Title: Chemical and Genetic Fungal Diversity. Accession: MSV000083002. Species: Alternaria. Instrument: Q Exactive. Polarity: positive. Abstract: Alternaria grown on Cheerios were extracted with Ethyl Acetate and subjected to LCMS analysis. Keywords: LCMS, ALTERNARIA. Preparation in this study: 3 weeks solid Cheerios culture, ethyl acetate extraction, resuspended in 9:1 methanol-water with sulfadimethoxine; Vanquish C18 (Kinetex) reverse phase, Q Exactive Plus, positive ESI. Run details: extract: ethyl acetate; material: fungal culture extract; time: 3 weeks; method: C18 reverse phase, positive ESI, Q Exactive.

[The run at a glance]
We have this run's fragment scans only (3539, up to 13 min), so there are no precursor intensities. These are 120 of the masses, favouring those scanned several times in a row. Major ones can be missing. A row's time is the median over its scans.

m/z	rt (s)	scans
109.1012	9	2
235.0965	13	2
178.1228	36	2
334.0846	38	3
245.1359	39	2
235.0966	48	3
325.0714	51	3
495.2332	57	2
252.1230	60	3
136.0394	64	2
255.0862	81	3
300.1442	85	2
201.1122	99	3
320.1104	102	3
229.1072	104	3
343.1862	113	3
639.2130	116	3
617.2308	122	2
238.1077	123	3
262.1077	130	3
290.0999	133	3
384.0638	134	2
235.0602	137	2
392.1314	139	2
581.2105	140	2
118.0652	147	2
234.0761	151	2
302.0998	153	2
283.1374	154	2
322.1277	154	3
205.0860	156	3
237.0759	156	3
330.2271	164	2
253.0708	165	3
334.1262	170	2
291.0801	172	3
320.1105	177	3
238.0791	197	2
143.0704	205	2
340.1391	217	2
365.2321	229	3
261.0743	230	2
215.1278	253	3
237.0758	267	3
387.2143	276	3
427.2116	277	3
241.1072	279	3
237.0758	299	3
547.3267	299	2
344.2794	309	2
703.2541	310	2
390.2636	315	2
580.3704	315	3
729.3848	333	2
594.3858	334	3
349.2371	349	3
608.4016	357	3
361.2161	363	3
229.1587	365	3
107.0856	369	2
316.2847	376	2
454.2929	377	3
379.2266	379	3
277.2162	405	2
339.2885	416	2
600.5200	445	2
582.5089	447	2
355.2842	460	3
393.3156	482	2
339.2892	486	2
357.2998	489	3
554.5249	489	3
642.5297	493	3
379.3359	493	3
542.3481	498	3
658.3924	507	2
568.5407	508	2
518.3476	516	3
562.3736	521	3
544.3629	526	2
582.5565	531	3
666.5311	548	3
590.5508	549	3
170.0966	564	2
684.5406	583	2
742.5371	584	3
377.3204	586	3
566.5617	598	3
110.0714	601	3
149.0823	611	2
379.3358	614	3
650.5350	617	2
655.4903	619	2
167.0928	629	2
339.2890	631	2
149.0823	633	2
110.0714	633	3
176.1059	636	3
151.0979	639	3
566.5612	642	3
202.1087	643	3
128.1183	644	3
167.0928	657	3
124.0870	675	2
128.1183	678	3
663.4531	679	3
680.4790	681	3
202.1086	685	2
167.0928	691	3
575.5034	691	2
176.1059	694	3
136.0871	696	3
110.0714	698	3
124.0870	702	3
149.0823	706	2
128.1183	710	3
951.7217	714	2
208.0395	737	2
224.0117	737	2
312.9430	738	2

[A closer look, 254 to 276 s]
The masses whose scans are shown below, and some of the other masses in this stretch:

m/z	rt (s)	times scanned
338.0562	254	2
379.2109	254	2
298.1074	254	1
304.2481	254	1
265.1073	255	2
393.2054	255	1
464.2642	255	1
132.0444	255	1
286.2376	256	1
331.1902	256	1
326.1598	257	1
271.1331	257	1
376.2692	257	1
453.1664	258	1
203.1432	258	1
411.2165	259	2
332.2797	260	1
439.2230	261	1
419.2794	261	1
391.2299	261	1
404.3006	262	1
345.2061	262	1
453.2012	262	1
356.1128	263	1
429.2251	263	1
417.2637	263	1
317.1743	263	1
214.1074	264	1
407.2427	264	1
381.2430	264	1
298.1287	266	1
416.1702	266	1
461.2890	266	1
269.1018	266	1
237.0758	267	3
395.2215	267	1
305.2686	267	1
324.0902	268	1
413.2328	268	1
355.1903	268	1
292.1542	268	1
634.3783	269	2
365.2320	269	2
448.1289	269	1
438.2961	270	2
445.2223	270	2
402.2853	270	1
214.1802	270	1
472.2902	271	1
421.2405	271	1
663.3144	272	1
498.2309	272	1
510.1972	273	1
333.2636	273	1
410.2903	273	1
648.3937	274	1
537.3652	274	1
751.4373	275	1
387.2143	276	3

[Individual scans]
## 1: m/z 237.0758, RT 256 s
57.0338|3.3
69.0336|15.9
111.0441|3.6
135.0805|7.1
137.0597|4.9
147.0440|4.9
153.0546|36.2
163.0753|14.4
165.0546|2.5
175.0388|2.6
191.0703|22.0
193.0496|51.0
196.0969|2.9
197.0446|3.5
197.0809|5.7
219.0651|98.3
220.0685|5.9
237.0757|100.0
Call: Tentatively Radicinin, CC=Cc1cc2c(c(=O)o1)C(=O)C(O)C(C)O2 or a related isomer (C12H12O5, [M+H]+).
Annotated peaks:
m/z 69.0336 C4H5O+ (C8H8O4 lost)
m/z 135.0805 C9H11O+ (C3H2O4 lost)
m/z 137.0597 C8H9O2+ (C4H4O3 lost)
m/z 147.0440 C9H7O2+ (C3H6O3 lost)
m/z 153.0546 C8H9O3+ (C4H4O2 lost)
m/z 163.0753 C10H11O2+ (C2H2O3 lost)
m/z 191.0703 C11H11O3+ (CH2O2 lost)
m/z 193.0496 C10H9O4+ (C2H4O lost)
m/z 219.0651 C12H11O4+ (H2O lost)
m/z 237.0757 C12H13O5+ precursor
Structure candidates for C12H12O5 [M+H]+, most likely first:
Radicinin, CC=Cc1cc2c(c(=O)o1)C(=O)C(O)C(C)O2: 0.48
CC=Cc1cc2c(c(=O)o1)C(=O)C(O)(CC)O2: 0.12
not listed: 0.40

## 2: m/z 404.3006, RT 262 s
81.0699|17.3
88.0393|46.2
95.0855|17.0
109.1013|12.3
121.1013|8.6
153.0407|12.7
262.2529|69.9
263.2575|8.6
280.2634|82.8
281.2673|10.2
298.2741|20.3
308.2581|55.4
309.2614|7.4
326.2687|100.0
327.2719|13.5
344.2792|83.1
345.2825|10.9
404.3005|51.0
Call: Likely formula C21H41NO6 ([M+H]+, ion C21H42NO6+).
Annotated peaks:
m/z 81.0699 C6H9+
m/z 88.0393 C3H6NO2+
m/z 95.0855 C7H11+
m/z 109.1013 C8H13+
m/z 262.2529 C18H32N+
m/z 280.2634 C18H34NO+ (C3H8O5 lost)
m/z 298.2741 C18H36NO2+ (C3H6O4 lost)
m/z 308.2581 C19H34NO2+
m/z 326.2687 C19H36NO3+ (C2H6O3 lost)
m/z 344.2792 C19H38NO4+ (C2H4O2 lost)
m/z 404.3005 C21H42NO6+ precursor

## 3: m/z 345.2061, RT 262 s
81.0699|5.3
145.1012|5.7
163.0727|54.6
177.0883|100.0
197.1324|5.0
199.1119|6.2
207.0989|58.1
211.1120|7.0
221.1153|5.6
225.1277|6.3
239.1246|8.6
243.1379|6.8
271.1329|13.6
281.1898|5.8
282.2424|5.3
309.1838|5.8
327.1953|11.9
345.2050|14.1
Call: Composition C21H29O4+; not identified further. Some main peaks are unassigned, so the spectrum may be mixed.

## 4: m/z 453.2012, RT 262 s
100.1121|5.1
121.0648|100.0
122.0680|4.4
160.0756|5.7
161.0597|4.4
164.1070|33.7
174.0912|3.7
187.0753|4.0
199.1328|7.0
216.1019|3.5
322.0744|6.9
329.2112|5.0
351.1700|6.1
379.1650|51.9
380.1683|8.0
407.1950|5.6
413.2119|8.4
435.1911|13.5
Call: Likely formula C25H28N2O6 ([M+H]+, ion C25H29N2O6+).
Annotated peaks:
m/z 100.1121 C6H14N+
m/z 121.0648 C8H9O+
m/z 160.0756 C10H10NO+
m/z 161.0597 C10H9O2+
m/z 164.1070 C10H14NO+
m/z 199.1328 C11H19O3+
m/z 351.1700 C21H23N2O3+ (C4H6O3 lost)
m/z 379.1650 C22H23N2O4+ (C3H6O2 lost)
m/z 435.1911 C25H27N2O5+ (H2O lost)

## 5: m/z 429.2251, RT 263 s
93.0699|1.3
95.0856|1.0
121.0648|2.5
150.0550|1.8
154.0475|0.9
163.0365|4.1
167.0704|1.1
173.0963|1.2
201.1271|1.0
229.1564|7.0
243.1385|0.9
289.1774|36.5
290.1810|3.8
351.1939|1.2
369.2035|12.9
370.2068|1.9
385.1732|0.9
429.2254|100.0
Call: Likely formula C23H34O6 ([M+Na]+, ion C23H34NaO6+).
Annotated peaks:
m/z 121.0648 C8H9O+
m/z 163.0365 C7H8NaO3+
m/z 229.1564 C14H22NaO+
m/z 289.1774 C16H26NaO3+ (C7H8O3 lost)
m/z 369.2035 C21H30NaO4+ (C2H4O2 lost)
m/z 429.2254 C23H34NaO6+ precursor

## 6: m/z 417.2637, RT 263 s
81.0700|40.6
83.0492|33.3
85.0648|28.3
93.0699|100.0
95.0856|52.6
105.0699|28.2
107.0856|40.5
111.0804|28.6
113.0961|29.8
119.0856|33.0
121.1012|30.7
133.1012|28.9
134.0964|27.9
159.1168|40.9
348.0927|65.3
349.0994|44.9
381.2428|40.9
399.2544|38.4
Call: Likely formula C25H36O5 ([M+H]+, ion C25H37O5+).
Annotated peaks:
m/z 81.0700 C6H9+
m/z 83.0492 C5H7O+
m/z 85.0648 C5H9O+
m/z 93.0699 C7H9+
m/z 95.0856 C7H11+
m/z 105.0699 C8H9+
m/z 107.0856 C8H11+
m/z 111.0804 C7H11O+
m/z 113.0961 C7H13O+
m/z 119.0856 C9H11+
m/z 133.1012 C10H13+
m/z 159.1168 C12H15+
m/z 381.2428 C25H33O3+ (2 H2O lost)
m/z 399.2544 C25H35O4+ (H2O lost)

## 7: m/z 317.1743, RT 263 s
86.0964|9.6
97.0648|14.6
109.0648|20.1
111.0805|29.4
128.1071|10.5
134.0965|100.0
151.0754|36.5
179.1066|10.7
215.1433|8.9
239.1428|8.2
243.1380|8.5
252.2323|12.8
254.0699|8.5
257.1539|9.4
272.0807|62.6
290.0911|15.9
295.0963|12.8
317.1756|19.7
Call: Likely formula C19H24O4 ([M+H]+, ion C19H25O4+).

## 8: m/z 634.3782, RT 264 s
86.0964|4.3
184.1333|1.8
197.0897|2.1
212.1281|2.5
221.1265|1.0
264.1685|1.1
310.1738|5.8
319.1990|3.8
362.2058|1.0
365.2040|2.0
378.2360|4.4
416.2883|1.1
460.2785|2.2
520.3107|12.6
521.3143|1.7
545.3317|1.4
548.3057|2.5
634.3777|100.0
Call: Likely formula C30H53N5O8 ([M+Na]+, ion C30H53N5NaO8+).
Annotated peaks:
m/z 86.0964 C5H12N+
m/z 184.1333 C10H18NO2+
m/z 197.0897 C7H14N2NaO3+
m/z 212.1281 C11H18NO3+
m/z 221.1265 C10H18N2NaO2+
m/z 264.1685 C12H23N3NaO2+
m/z 310.1738 C13H25N3NaO4+
m/z 319.1990 C16H28N2NaO3+
m/z 362.2058 C17H29N3NaO4+
m/z 460.2785 C23H39N3NaO5+ (C7H14N2O3 lost)
m/z 520.3107 C24H43N5NaO6+ (C6H10O2 lost)
m/z 548.3057 C25H43N5NaO7+ (C5H10O lost)
m/z 634.3777 C30H53N5NaO8+ precursor

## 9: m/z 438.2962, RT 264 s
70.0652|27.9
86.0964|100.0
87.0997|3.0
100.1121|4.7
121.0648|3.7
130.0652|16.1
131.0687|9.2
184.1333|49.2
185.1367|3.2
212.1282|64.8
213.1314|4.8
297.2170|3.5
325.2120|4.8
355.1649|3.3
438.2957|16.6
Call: Likely formula C23H39N3O5 ([M+H]+, ion C23H40N3O5+).
Annotated peaks:
m/z 70.0652 C4H8N+
m/z 86.0964 C5H12N+
m/z 100.1121 C6H14N+
m/z 130.0652 C9H8N+
m/z 184.1333 C10H18NO2+
m/z 212.1282 C11H18NO3+
m/z 325.2120 C17H29N2O4+ (C6H11NO lost)
m/z 438.2957 C23H40N3O5+ precursor

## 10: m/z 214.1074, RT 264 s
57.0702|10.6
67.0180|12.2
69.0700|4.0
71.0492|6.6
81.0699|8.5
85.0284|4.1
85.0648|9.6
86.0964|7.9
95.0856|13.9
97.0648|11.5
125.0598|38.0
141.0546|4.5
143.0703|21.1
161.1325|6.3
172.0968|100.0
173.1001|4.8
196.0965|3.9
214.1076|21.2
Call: Composition C10H16NO4+; not identified further.
Annotated peaks:
m/z 57.0702 C4H9+ (C6H7NO4 lost)
m/z 67.0180 C4H3O+ (C6H13NO3 lost)
m/z 69.0700 C5H9+ (C5H7NO4 lost)
m/z 71.0492 C4H7O+ (C6H9NO3 lost)
m/z 81.0699 C6H9+ (C4H7NO4 lost)
m/z 85.0284 C4H5O2+ (C6H11NO2 lost)
m/z 85.0648 C5H9O+ (C5H7NO3 lost)
m/z 86.0964 C5H12N+ (C5H4O4 lost)
m/z 95.0856 C7H11+ (C3H5NO4 lost)
m/z 97.0648 C6H9O+ (C4H7NO3 lost)
m/z 125.0598 C7H9O2+ (C3H7NO2 lost)
m/z 141.0546 C7H9O3+ (C3H7NO lost)
m/z 143.0703 C7H11O3+ (C3H5NO lost)
m/z 172.0968 C8H14NO3+ (C2H2O lost)
m/z 214.1076 C10H16NO4+ precursor

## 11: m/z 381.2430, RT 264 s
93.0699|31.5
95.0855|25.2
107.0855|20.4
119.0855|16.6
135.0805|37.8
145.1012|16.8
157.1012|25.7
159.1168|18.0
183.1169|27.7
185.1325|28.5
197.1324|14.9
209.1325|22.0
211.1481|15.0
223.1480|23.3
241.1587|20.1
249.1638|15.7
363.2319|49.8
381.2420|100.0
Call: Best ion formula, uncertain: C25H33O3+.
Annotated peaks:
m/z 93.0699 C7H9+
m/z 95.0855 C7H11+
m/z 107.0855 C8H11+
m/z 119.0855 C9H11+
m/z 135.0805 C9H11O+
m/z 145.1012 C11H13+
m/z 157.1012 C12H13+
m/z 159.1168 C12H15+
m/z 183.1169 C14H15+ (C11H18O3 lost)
m/z 185.1325 C14H17+ (C11H16O3 lost)
m/z 197.1324 C15H17+ (C10H16O3 lost)
m/z 209.1325 C16H17+ (C9H16O3 lost)
m/z 211.1481 C16H19+ (C9H14O3 lost)
m/z 223.1480 C17H19+ (C8H14O3 lost)
m/z 241.1587 C17H21O+ (C8H12O2 lost)
m/z 249.1638 C19H21+ (C6H12O3 lost)
m/z 363.2319 C25H31O2+ (H2O lost)
m/z 381.2420 C25H33O3+ precursor

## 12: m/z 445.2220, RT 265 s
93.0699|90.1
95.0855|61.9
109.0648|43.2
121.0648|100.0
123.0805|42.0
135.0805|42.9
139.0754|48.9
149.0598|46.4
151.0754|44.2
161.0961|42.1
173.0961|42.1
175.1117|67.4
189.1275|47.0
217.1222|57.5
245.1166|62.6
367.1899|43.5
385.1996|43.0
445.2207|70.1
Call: Composition C25H33O7+; not identified further.
Annotated peaks:
m/z 93.0699 C7H9+
m/z 95.0855 C7H11+
m/z 109.0648 C7H9O+
m/z 121.0648 C8H9O+
m/z 123.0805 C8H11O+
m/z 135.0805 C9H11O+
m/z 139.0754 C8H11O2+
m/z 149.0598 C9H9O2+
m/z 151.0754 C9H11O2+
m/z 161.0961 C11H13O+
m/z 173.0961 C12H13O+
m/z 175.1117 C12H15O+
m/z 189.1275 C13H17O+
m/z 217.1222 C14H17O2+
m/z 245.1166 C15H17O3+
m/z 367.1899 C23H27O4+ (C2H6O3 lost)
m/z 445.2207 C25H33O7+ precursor

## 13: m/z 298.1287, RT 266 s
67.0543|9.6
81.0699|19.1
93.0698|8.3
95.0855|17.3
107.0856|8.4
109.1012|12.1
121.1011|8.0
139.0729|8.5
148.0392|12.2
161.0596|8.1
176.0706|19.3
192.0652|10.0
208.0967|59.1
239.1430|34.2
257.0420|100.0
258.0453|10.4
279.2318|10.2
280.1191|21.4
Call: Best ion formula, uncertain: C14H20NO6+.
Annotated peaks:
m/z 67.0543 C5H7+
m/z 81.0699 C6H9+
m/z 93.0698 C7H9+
m/z 95.0855 C7H11+
m/z 107.0856 C8H11+ (C6H9NO6 lost)
m/z 109.1012 C8H13+ (C6H7NO6 lost)
m/z 148.0392 C8H6NO2+ (C6H14O4 lost)
m/z 161.0596 C10H9O2+ (C4H11NO4 lost)
m/z 176.0706 C10H10NO2+ (C4H10O4 lost)
m/z 192.0652 C10H10NO3+ (C4H10O3 lost)
m/z 208.0967 C11H14NO3+ (C3H6O3 lost)
m/z 280.1191 C14H18NO5+ (H2O lost)

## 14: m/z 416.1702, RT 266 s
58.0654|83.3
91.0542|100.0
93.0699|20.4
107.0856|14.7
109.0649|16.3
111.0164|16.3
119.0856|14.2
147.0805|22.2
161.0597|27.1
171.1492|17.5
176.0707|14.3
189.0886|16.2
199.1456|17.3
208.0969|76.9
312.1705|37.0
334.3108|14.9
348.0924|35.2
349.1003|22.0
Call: Small ions: 171.1492 C9H19N2O+, 119.0856 C9H11+, 109.0649 C7H9O+, 107.0856 C8H11+, 93.0699 C7H9+, 91.0542 C7H7+, 58.0654 C3H8N+. Possible markers: 91.0542 (benzyl or tropylium).

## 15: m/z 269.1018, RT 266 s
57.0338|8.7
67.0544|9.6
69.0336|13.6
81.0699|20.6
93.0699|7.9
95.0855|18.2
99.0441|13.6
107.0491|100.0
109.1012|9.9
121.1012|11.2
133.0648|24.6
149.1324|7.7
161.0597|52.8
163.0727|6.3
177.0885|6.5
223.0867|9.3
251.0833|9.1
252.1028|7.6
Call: Best ion formula, uncertain: C13H17O6+.
Annotated peaks:
m/z 57.0338 C3H5O+
m/z 67.0544 C5H7+
m/z 69.0336 C4H5O+
m/z 81.0699 C6H9+ (C7H8O6 lost)
m/z 93.0699 C7H9+ (C6H8O6 lost)
m/z 95.0855 C7H11+ (C6H6O6 lost)
m/z 99.0441 C5H7O2+ (C8H10O4 lost)
m/z 107.0491 C7H7O+ (C6H10O5 lost)
m/z 109.1012 C8H13+ (C5H4O6 lost)
m/z 133.0648 C9H9O+ (C4H8O5 lost)
m/z 161.0597 C10H9O2+ (C3H8O4 lost)

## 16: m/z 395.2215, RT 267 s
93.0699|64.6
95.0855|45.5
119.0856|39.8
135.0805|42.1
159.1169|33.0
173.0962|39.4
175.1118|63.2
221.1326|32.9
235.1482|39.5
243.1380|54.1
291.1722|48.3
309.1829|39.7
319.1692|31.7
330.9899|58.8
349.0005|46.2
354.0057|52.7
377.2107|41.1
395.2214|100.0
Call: Composition C25H31O4+; not identified further.
Annotated peaks:
m/z 93.0699 C7H9+
m/z 95.0855 C7H11+
m/z 119.0856 C9H11+
m/z 135.0805 C9H11O+
m/z 159.1169 C12H15+
m/z 173.0962 C12H13O+
m/z 175.1118 C12H15O+
m/z 221.1326 C17H17+ (C8H14O4 lost)
m/z 235.1482 C18H19+ (C7H12O4 lost)
m/z 243.1380 C16H19O2+ (C9H12O2 lost)
m/z 319.1692 C22H23O2+ (C3H8O2 lost)
m/z 377.2107 C25H29O3+ (H2O lost)
m/z 395.2214 C25H31O4+ precursor

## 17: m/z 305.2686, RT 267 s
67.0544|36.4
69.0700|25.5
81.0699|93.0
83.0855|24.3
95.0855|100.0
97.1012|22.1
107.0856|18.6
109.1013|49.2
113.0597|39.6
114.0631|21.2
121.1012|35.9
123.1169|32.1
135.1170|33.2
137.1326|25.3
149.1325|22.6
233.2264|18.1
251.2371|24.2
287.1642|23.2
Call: Likely formula C17H36O4 ([M+H]+, ion C17H37O4+).
Annotated peaks:
m/z 67.0544 C5H7+
m/z 69.0700 C5H9+
m/z 81.0699 C6H9+
m/z 83.0855 C6H11+
m/z 95.0855 C7H11+
m/z 97.1012 C7H13+
m/z 107.0856 C8H11+
m/z 109.1013 C8H13+
m/z 113.0597 C6H9O2+
m/z 123.1169 C9H15+
m/z 135.1170 C10H15+
m/z 137.1326 C10H17+
m/z 149.1325 C11H17+
m/z 233.2264 C17H29+
m/z 251.2371 C17H31O+ (3 H2O lost)

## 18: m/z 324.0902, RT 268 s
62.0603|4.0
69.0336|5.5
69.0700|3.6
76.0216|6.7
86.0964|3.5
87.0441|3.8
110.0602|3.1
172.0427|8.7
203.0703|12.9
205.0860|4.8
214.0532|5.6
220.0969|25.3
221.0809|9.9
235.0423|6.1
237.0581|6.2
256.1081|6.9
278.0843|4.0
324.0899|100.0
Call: Best ion formula, uncertain: C15H18NO5S+.
Annotated peaks:
m/z 62.0603 C2H8NO+
m/z 69.0336 C4H5O+
m/z 69.0700 C5H9+
m/z 76.0216 C2H6NS+
m/z 86.0964 C5H12N+
m/z 87.0441 C4H7O2+
m/z 110.0602 C6H8NO+
m/z 172.0427 C7H10NO2S+ (C8H8O3 lost)
m/z 203.0703 C12H11O3+ (C3H7NO2S lost)
m/z 205.0860 C12H13O3+ (C3H5NO2S lost)
m/z 214.0532 C9H12NO3S+ (C6H6O2 lost)
m/z 220.0969 C12H14NO3+ (C3H4O2S lost)
m/z 221.0809 C12H13O4+ (C3H5NOS lost)
m/z 235.0423 C12H11O3S+ (C3H7NO2 lost)
m/z 237.0581 C12H13O3S+ (C3H5NO2 lost)
m/z 278.0843 C14H16NO3S+ (CH2O2 lost)
m/z 324.0899 C15H18NO5S+ precursor

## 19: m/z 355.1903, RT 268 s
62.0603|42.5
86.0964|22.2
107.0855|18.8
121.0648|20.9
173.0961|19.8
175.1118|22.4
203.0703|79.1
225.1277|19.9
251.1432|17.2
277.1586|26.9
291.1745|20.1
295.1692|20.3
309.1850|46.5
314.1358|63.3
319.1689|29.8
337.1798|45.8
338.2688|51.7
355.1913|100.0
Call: Mass differences fit H2O to 337.1798, 2 H2O to 319.1689, CH2O2 to 309.1850, C2H4O2 to 295.1692. Small ions: 121.0648 C8H9O+, 107.0855 C8H11+, 86.0964 C5H12N+, 62.0603 C2H8NO+. Possible markers: 86.0964 (leucine or isoleucine immonium).

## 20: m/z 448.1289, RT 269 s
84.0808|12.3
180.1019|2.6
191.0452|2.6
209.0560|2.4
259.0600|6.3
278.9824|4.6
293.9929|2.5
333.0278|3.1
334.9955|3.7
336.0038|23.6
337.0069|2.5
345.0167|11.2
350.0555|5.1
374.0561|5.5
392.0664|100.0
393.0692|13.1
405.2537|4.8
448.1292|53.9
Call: Reads as metal adduct ion.

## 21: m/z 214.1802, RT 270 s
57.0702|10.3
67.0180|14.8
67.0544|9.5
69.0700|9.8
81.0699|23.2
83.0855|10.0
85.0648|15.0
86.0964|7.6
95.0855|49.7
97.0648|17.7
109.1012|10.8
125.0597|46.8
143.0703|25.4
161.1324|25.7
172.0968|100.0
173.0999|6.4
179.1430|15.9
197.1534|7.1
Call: Composition C12H24NO2+; not identified further.
Annotated peaks:
m/z 57.0702 C4H9+ (C8H15NO2 lost)
m/z 67.0180 C4H3O+
m/z 67.0544 C5H7+ (C7H17NO2 lost)
m/z 69.0700 C5H9+ (C7H15NO2 lost)
m/z 81.0699 C6H9+ (C6H15NO2 lost)
m/z 83.0855 C6H11+ (C6H13NO2 lost)
m/z 85.0648 C5H9O+ (C7H15NO lost)
m/z 95.0855 C7H11+ (C5H13NO2 lost)
m/z 97.0648 C6H9O+ (C6H15NO lost)
m/z 109.1012 C8H13+ (C4H11NO2 lost)
m/z 161.1324 C12H17+ (2 H2O + NH3 lost)
m/z 179.1430 C12H19O+ (H2O + NH3 lost)
m/z 197.1534 C12H21O2+ (NH3 lost)

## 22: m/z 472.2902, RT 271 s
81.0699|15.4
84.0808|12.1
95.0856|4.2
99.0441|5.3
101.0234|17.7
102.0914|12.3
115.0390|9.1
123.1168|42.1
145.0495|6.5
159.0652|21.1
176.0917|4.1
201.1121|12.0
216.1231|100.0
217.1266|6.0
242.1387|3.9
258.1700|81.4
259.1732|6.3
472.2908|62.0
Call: Best ion formula, uncertain: C24H42NO8+. This scan alone may not settle the call.
Annotated peaks:
m/z 81.0699 C6H9+
m/z 84.0808 C5H10N+
m/z 95.0856 C7H11+
m/z 99.0441 C5H7O2+
m/z 101.0234 C4H5O3+
m/z 102.0914 C5H12NO+
m/z 115.0390 C5H7O3+
m/z 123.1168 C9H15+
m/z 145.0495 C6H9O4+
m/z 159.0652 C7H11O4+
m/z 176.0917 C7H14NO4+
m/z 201.1121 C10H17O4+
m/z 216.1231 C10H18NO4+
m/z 258.1700 C13H24NO4+
m/z 472.2908 C24H42NO8+ precursor

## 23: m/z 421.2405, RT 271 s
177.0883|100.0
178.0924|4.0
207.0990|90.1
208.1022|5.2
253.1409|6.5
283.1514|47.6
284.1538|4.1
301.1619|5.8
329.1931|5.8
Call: Likely COCOCN(COC)c1nc(N(COC)COC)nc(N(COC)COC)n1 (C16H32N6O7, [M+H]+). Likely class: Organonitrogen compounds.
Annotated peaks:
m/z 177.0883 C7H9N6+
m/z 207.0990 C8H11N6O+
m/z 301.1619 C11H21N6O4+ (C5H12O3 lost)
m/z 329.1931 C13H25N6O4+ (C3H8O3 lost)
Structure candidates for C16H32N6O7 [M+H]+, most likely first:
COCOCN(COC)c1nc(N(COC)COC)nc(N(COC)COC)n1: 0.76
not listed: 0.24

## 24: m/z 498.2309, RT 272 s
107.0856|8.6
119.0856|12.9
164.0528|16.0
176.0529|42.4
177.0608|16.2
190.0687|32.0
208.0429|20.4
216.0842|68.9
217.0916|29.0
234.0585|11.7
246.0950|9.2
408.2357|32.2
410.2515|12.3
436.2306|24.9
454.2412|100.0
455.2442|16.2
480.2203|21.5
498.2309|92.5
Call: Mass differences fit H2O to 480.2203, CO2 to 454.2412. Candidate ion formulas, none certain: C28H36NO5S+ 0.89. Assuming C28H36NO5S+: fragment formulas: 480.2203 C28H34NO4S+, 454.2412 C27H36NO3S+, 436.2306 C27H34NO2S+, 410.2515 C26H36NOS+, 408.2357 C26H34NOS+, 246.0950 C14H16NOS+, 234.0585 C12H12NO2S+, 216.0842 C13H14NS+, 208.0429 C10H10NO2S+, 190.0687 C11H12NS+, 176.0529 C10H10NS+, 164.0528 C9H10NS+, 119.0856 C9H11+, 107.0856 C8H11+.

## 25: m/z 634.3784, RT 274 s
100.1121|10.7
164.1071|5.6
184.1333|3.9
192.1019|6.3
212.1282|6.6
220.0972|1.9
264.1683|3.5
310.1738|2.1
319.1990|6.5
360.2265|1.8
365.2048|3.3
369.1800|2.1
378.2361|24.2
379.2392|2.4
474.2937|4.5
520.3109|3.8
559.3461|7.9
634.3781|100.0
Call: Likely formula C30H53N5O8 ([M+Na]+, ion C30H53N5NaO8+).
Annotated peaks:
m/z 100.1121 C6H14N+
m/z 164.1071 C10H14NO+
m/z 184.1333 C10H18NO2+
m/z 192.1019 C11H14NO2+
m/z 212.1282 C11H18NO3+
m/z 220.0972 C12H14NO3+
m/z 264.1683 C12H23N3NaO2+
m/z 310.1738 C13H25N3NaO4+
m/z 319.1990 C16H28N2NaO3+
m/z 360.2265 C18H31N3NaO3+
m/z 365.2048 C17H30N2NaO5+
m/z 369.1800 C19H26N2NaO4+
m/z 520.3109 C24H43N5NaO6+ (C6H10O2 lost)
m/z 559.3461 C28H48N4NaO6+ (C2H5NO2 lost)
m/z 634.3781 C30H53N5NaO8+ precursor

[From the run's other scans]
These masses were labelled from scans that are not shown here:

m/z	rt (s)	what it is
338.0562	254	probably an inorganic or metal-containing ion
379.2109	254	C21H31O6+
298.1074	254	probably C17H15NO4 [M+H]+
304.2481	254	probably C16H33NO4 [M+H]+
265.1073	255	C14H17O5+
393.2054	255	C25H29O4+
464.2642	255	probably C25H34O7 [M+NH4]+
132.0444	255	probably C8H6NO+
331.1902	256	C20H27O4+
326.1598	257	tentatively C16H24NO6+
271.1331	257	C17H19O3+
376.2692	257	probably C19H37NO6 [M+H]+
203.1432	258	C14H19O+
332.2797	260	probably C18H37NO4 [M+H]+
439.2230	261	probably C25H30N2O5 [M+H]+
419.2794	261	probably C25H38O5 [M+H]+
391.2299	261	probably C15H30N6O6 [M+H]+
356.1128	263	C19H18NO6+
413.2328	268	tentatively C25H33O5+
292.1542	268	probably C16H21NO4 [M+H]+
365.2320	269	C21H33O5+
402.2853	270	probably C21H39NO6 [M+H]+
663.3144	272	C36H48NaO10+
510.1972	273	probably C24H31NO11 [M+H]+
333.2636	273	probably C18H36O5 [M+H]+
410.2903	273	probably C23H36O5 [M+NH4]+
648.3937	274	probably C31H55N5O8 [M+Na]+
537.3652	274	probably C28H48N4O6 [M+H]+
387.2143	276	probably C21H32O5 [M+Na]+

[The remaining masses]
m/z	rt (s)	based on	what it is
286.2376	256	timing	probably [M+H-H2O]+ of the molecule that gives 304.2481 (C16H33NO4)
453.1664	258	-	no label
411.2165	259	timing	probably [M+H-2H2O]+ of the molecule that gives 464.2642 (C25H34O7)
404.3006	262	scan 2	probably C21H41NO6 [M+H]+
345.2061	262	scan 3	probably C21H29O4+ (the spectrum may be mixed)
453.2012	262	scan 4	probably C25H28N2O6 [M+H]+
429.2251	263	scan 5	probably C23H34O6 [M+Na]+
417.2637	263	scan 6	probably C25H36O5 [M+H]+
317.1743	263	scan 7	probably C19H24O4 [M+H]+
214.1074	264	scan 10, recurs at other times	C10H16NO4+ (perhaps background, or a peak's tail)
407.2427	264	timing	probably [M+H]+ of the molecule that gives 429.2251 (C23H34O6)
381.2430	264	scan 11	tentatively C25H33O3+
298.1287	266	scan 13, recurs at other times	tentatively C14H20NO6+ (perhaps background, or a peak's tail)
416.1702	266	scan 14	no label
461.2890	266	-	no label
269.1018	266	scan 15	tentatively C13H17O6+
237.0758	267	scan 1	tentatively Radicinin or an isomer, C12H12O5 [M+H]+
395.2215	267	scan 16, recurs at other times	C25H31O4+ (perhaps background, or a peak's tail)
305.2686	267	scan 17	probably C17H36O4 [M+H]+
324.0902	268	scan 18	tentatively C15H18NO5S+
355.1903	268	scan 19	no label
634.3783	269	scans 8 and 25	probably C30H53N5O8 [M+Na]+
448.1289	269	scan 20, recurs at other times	probably a metal adduct ion (perhaps background, or a peak's tail)
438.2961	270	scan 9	probably C23H39N3O5 [M+H]+
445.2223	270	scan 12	C25H33O7+
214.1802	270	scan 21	C12H24NO2+
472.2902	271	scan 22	tentatively C24H42NO8+
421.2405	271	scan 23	likely COCOCN(COC)c1nc(N(COC)COC)nc(N(COC)COC)n1, C16H32N6O7 [M+H]+, usually a lab contaminant
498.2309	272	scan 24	no label
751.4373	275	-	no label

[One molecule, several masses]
- At 254 s, 2 masses probably come from one molecule, C16H33NO4: 304.2481 [M+H]+ and 286.2376 [M+H-H2O]+.
- At 255 s, 2 masses probably come from one molecule, C25H34O7: 464.2642 [M+NH4]+ and 411.2165 [M+H-2H2O]+.
- At 263 s, 2 masses probably come from one molecule, C23H34O6: 429.2251 [M+Na]+ and 407.2427 [M+H]+.